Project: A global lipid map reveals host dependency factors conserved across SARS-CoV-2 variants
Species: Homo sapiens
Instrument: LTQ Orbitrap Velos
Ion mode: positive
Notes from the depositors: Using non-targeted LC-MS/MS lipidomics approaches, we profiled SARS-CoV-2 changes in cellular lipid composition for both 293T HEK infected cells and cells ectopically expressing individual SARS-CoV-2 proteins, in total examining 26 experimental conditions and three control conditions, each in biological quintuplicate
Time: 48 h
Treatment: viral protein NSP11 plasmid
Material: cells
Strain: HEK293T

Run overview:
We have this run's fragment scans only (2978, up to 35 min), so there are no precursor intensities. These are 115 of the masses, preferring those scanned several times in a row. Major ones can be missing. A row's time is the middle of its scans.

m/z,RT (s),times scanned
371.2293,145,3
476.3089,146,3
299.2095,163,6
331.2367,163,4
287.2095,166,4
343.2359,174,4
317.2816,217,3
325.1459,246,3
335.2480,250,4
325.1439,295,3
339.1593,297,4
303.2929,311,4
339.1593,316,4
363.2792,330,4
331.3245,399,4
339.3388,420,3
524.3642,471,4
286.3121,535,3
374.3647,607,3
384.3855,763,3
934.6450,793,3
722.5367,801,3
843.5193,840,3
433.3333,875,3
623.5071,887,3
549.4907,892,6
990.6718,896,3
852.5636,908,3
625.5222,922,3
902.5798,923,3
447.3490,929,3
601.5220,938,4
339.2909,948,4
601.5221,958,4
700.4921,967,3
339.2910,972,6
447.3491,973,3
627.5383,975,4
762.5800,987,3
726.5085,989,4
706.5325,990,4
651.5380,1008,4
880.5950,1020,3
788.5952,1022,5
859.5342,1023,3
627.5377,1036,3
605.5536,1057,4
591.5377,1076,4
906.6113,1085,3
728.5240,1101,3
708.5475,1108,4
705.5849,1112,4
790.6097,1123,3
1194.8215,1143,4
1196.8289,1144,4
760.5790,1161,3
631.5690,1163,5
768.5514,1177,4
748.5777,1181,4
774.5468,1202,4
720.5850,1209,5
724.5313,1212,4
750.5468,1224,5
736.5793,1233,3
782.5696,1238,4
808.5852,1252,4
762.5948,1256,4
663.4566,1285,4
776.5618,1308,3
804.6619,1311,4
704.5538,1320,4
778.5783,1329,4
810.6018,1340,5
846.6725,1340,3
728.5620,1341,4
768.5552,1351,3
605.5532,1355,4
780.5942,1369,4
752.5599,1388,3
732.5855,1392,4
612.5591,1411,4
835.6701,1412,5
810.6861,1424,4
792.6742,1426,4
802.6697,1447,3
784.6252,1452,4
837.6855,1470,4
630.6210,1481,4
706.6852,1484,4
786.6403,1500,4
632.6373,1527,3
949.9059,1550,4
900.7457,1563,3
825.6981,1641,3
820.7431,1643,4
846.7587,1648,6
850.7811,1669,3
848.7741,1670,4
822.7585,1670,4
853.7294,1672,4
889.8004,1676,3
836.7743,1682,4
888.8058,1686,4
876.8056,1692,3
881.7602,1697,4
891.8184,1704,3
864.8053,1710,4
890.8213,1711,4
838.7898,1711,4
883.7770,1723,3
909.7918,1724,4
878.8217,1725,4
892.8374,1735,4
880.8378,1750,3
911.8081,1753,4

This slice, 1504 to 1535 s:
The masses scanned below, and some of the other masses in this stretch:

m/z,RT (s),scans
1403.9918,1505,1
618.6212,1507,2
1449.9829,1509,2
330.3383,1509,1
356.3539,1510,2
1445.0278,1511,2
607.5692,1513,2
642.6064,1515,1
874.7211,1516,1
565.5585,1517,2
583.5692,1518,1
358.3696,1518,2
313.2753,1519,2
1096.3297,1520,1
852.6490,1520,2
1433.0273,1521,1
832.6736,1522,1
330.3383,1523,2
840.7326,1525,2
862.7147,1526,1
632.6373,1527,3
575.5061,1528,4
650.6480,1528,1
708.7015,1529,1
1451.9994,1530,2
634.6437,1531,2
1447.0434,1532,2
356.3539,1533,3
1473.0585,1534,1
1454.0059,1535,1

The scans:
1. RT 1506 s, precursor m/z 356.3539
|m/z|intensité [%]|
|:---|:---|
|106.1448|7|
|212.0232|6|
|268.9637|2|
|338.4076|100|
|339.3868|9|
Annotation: Ion formula C22H46NO2+; adduct and structure open. Much of the strong signal is not assigned to this ion.

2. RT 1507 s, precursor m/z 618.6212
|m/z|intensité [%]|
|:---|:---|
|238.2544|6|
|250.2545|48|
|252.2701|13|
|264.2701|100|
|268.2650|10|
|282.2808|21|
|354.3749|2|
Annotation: Fragments: 282.2808 C18H36NO+, 264.2701 C18H34N+, 252.2701 C17H34N+, 250.2545 C17H32N+. [M+H-H2O]+ of Cer 41:1;O2, C41H81NO3 (rule-based lipid annotation).

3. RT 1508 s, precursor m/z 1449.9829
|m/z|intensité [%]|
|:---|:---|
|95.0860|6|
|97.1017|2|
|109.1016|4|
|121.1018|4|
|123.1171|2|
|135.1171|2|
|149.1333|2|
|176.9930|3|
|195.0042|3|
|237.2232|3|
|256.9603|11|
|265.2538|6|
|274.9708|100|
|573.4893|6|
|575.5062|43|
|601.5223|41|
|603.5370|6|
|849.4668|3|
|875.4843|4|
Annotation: Peaks explained: 274.9708 C3H10NaO9P2+, 256.9603 C3H8NaO8P2+. Best ion formula, uncertain: C79H144NaO17P2+. (p = 0.64)

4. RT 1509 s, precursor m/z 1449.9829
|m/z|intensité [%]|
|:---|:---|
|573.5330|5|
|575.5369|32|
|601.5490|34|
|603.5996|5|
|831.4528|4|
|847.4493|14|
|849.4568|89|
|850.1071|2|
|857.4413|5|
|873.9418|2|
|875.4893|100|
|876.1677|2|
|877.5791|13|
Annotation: Best ion formula, uncertain: C79H144NaO17P2+. This ion alone may not settle the call. Much of the strong signal is not assigned to this ion.

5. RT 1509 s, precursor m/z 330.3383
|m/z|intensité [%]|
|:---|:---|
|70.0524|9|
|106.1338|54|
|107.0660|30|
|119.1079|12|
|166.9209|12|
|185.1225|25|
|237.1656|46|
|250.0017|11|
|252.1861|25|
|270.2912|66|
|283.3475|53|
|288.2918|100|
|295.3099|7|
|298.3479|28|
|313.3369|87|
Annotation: Mass differences fit C3H6 to 288.2918. Ion formula C20H44NO2+; adduct and structure open.

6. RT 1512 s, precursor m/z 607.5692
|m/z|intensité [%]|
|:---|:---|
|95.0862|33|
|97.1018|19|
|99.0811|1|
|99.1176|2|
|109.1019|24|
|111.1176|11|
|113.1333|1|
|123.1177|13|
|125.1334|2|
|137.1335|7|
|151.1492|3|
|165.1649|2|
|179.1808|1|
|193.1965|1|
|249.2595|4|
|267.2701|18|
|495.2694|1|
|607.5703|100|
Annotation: Fragment formulas: 109.1019 C8H13+, 95.0862 C7H11+. Ion formula C39H75O4+; adduct and structure open. (p = 1.00) Likely class: Glycerolipids.

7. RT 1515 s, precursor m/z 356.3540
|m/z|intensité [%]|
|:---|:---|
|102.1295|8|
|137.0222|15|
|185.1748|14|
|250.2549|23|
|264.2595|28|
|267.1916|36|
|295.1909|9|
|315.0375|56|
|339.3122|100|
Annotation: Ion formula C22H46NO2+; adduct and structure open.

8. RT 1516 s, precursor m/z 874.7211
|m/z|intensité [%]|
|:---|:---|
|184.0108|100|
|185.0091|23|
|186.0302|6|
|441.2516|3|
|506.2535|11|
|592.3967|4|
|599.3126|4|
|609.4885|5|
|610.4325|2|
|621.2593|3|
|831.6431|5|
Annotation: Best ion formula, uncertain: C50H99NO8P+. What was isolated is the M+2 isotope of that ion.

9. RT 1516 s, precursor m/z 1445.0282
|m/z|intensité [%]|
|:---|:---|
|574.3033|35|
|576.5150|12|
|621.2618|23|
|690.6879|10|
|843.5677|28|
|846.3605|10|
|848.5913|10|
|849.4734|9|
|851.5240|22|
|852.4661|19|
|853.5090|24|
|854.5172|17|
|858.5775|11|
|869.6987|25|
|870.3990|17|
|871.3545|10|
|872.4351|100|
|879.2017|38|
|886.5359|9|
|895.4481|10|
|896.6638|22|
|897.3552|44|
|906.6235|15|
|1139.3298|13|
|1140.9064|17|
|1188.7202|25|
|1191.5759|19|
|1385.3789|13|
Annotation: Best ion formula, uncertain: C79H148NO17P2+. Much of the strong signal is not assigned to this ion.

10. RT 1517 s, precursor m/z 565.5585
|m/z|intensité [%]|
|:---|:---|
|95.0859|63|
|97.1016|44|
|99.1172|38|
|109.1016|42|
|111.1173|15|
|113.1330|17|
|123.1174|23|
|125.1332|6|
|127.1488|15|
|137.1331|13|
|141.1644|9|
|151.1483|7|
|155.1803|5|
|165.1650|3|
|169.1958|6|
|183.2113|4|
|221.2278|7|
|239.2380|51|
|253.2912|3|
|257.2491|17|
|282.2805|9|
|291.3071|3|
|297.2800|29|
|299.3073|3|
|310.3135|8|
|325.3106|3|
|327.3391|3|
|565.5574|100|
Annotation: Best ion formula, uncertain: C37H73O3+. This ion alone may not settle the call. (p = 0.54)

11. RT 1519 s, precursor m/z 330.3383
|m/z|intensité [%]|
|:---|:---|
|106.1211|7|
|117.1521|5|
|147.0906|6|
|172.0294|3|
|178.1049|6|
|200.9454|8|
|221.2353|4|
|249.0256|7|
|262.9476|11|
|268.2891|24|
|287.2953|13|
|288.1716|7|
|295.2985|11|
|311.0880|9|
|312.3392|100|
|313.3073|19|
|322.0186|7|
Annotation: Ion formula C20H44NO2+; adduct and structure open. Much of the strong signal is not assigned to this ion.

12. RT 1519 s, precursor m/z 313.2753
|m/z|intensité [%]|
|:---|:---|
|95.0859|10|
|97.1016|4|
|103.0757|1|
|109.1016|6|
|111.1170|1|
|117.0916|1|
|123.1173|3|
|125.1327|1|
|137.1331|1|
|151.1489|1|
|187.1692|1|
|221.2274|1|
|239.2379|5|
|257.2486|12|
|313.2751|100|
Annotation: Assigned ions: 257.2486 C16H33O2+, 239.2379 C16H31O+, 123.1173 C9H15+, 109.1016 C8H13+, 97.1016 C7H13+, 95.0859 C7H11+. Ion formula C19H37O3+; adduct and structure open. (p = 1.00) Likely class: Glycerolipids.

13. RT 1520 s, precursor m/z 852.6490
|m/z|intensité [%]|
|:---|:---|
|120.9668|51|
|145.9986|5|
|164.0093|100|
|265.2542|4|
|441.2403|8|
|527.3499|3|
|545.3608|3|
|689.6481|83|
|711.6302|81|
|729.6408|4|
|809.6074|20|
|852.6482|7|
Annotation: C47H92NNaO8P+; most likely C47H92NO8P as [M+Na]+. No structure assigned. (p = 0.93) Likely class: Glycerophospholipids.

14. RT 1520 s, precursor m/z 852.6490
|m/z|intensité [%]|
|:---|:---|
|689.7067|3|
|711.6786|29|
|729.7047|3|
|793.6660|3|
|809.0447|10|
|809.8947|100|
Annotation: Ion formula C47H92NNaO8P+; adduct and structure open. A better scan would help confirm this. Much of the strong signal is not assigned to this ion.

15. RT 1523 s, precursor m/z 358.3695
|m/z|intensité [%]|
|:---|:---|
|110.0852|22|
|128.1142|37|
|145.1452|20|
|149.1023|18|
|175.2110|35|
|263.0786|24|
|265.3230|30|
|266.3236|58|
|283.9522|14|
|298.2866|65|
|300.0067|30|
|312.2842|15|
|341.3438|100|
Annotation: Mass differences fit NH3 to 341.3438. Tentatively behenic-acid, CCCCCCCCCCCCCCCCCCCCCC(=O)O or a related isomer (C22H44O2, [M+NH4]+). Much of the strong signal is not assigned to this ion.

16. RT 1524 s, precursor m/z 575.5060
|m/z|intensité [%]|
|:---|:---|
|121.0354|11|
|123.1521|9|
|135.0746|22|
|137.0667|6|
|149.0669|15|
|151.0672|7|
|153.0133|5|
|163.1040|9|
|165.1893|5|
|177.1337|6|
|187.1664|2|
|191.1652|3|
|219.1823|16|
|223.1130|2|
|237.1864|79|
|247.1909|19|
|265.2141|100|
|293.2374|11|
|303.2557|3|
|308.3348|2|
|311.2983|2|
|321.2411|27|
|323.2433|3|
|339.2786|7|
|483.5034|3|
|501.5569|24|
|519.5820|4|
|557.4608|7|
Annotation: Assigned product ions: 247.1909 C13H27O4+, 237.1864 C15H25O2+. Best ion formula, uncertain: C37H67O4+.

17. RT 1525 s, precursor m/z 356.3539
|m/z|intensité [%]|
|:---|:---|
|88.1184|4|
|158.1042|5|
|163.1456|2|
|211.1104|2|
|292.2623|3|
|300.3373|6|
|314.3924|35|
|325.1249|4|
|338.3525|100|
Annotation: Ion formula C22H46NO2+; adduct and structure open. Much of the strong signal is not assigned to this ion.

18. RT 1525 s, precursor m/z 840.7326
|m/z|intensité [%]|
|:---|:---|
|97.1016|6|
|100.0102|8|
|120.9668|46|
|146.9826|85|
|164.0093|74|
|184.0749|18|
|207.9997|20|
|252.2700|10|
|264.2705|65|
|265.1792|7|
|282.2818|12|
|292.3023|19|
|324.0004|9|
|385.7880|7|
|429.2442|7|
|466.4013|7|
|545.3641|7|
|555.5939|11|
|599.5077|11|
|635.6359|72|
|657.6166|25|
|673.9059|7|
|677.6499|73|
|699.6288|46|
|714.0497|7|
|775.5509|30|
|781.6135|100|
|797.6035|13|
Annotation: Assigned product ions: 635.6359 C42H83O3+, 292.3023 C20H38N+, 264.2705 C18H34N+. Fragments are those of a hexosylceramide. Mass fits HexCer 18:1;O2/26:0, C50H97NO8, as [M+H]+.

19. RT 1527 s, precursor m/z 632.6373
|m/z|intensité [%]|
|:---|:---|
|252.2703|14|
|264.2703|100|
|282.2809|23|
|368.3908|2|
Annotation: Assigned ions: 282.2809 C18H36NO+, 264.2703 C18H34N+. The fragments point to ceramide: Cer 18:1;O2/24:0, C42H83NO3, [M+H-H2O]+.

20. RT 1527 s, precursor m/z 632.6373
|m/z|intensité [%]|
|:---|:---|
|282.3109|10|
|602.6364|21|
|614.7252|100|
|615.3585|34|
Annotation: Ion formula C42H82NO2+; adduct and structure open. A better scan would help confirm this. Much of the strong signal is not assigned to this ion.

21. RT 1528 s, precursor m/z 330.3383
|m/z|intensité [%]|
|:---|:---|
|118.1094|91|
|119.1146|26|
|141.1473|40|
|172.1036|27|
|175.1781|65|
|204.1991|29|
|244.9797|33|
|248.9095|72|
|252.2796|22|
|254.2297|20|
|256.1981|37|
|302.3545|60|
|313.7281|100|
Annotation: Ion formula C20H44NO2+; adduct and structure open. Much of the strong signal is not assigned to this ion.

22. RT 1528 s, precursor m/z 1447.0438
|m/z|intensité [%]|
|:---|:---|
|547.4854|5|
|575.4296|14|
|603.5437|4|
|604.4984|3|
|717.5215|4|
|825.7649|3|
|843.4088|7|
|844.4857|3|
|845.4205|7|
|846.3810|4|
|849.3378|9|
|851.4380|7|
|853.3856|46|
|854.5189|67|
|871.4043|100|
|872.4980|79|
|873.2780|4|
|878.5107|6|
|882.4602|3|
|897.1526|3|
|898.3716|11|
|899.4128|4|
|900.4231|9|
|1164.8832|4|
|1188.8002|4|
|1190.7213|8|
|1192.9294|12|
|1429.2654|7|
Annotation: Best ion formula, uncertain: C79H150NO17P2+. Much of the strong signal is not assigned to this ion.

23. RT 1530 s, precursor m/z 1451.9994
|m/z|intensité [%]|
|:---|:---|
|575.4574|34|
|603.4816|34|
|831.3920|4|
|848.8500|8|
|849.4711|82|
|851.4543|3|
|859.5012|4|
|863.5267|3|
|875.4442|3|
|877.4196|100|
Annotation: Best ion formula, uncertain: C79H146NaO17P2+. A better scan would help confirm this. Much of the strong signal is not assigned to this ion.

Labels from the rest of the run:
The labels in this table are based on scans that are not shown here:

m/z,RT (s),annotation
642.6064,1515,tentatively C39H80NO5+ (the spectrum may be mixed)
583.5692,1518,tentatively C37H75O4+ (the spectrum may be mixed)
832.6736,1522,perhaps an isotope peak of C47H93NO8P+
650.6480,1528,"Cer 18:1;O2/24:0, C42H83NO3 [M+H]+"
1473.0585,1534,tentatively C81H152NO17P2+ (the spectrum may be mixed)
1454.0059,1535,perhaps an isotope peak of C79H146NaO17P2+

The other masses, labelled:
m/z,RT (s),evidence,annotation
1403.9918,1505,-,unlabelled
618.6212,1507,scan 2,"Cer 41:1;O2, C41H81NO3 [M+H-H2O]+"
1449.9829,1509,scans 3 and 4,tentatively C79H144NaO17P2+
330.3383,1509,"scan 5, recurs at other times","probably C20H44NO2+ (perhaps background, or a peak's tail)"
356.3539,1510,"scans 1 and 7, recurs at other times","probably C22H46NO2+ (the spectrum may be mixed) (perhaps background, or a peak's tail)"
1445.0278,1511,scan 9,tentatively C79H148NO17P2+ (the spectrum may be mixed)
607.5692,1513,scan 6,C39H75O4+
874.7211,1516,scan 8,perhaps an isotope peak of C50H99NO8P+
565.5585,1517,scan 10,tentatively C37H73O3+
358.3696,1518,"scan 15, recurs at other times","tentatively behenic-acid or an isomer, C22H44O2 [M+NH4]+ (the spectrum may be mixed) (perhaps background, or a peak's tail)"
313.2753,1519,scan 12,C19H37O3+
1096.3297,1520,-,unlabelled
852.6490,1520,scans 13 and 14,probably C47H92NO8P [M+Na]+
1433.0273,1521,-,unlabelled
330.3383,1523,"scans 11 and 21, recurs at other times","probably C20H44NO2+ (the spectrum may be mixed) (perhaps background, or a peak's tail)"
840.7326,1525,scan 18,"HexCer 18:1;O2/26:0, C50H97NO8 [M+H]+"
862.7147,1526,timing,probably [M+Na]+ of the molecule that gives 840.7326 (HexCer 18:1;O2/26:0)
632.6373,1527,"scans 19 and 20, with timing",probably [M+H-H2O]+ of the molecule that gives 650.6480 (Cer 18:1;O2/24:0)
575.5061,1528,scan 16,tentatively C37H67O4+
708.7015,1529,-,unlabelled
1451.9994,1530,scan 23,tentatively C79H146NaO17P2+ (the spectrum may be mixed)
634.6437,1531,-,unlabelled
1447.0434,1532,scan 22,tentatively C79H150NO17P2+ (the spectrum may be mixed)
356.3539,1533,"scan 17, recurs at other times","probably C22H46NO2+ (the spectrum may be mixed) (perhaps background, or a peak's tail)"

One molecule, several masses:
- At 1525 s, 2 masses probably come from one molecule, HexCer 18:1;O2/26:0 (C50H97NO8): 840.7326 [M+H]+ and 862.7147 [M+Na]+.
- At 1528 s, 2 masses probably come from one molecule, Cer 18:1;O2/24:0 (C42H83NO3): 650.6480 [M+H]+ and 632.6373 [M+H-H2O]+.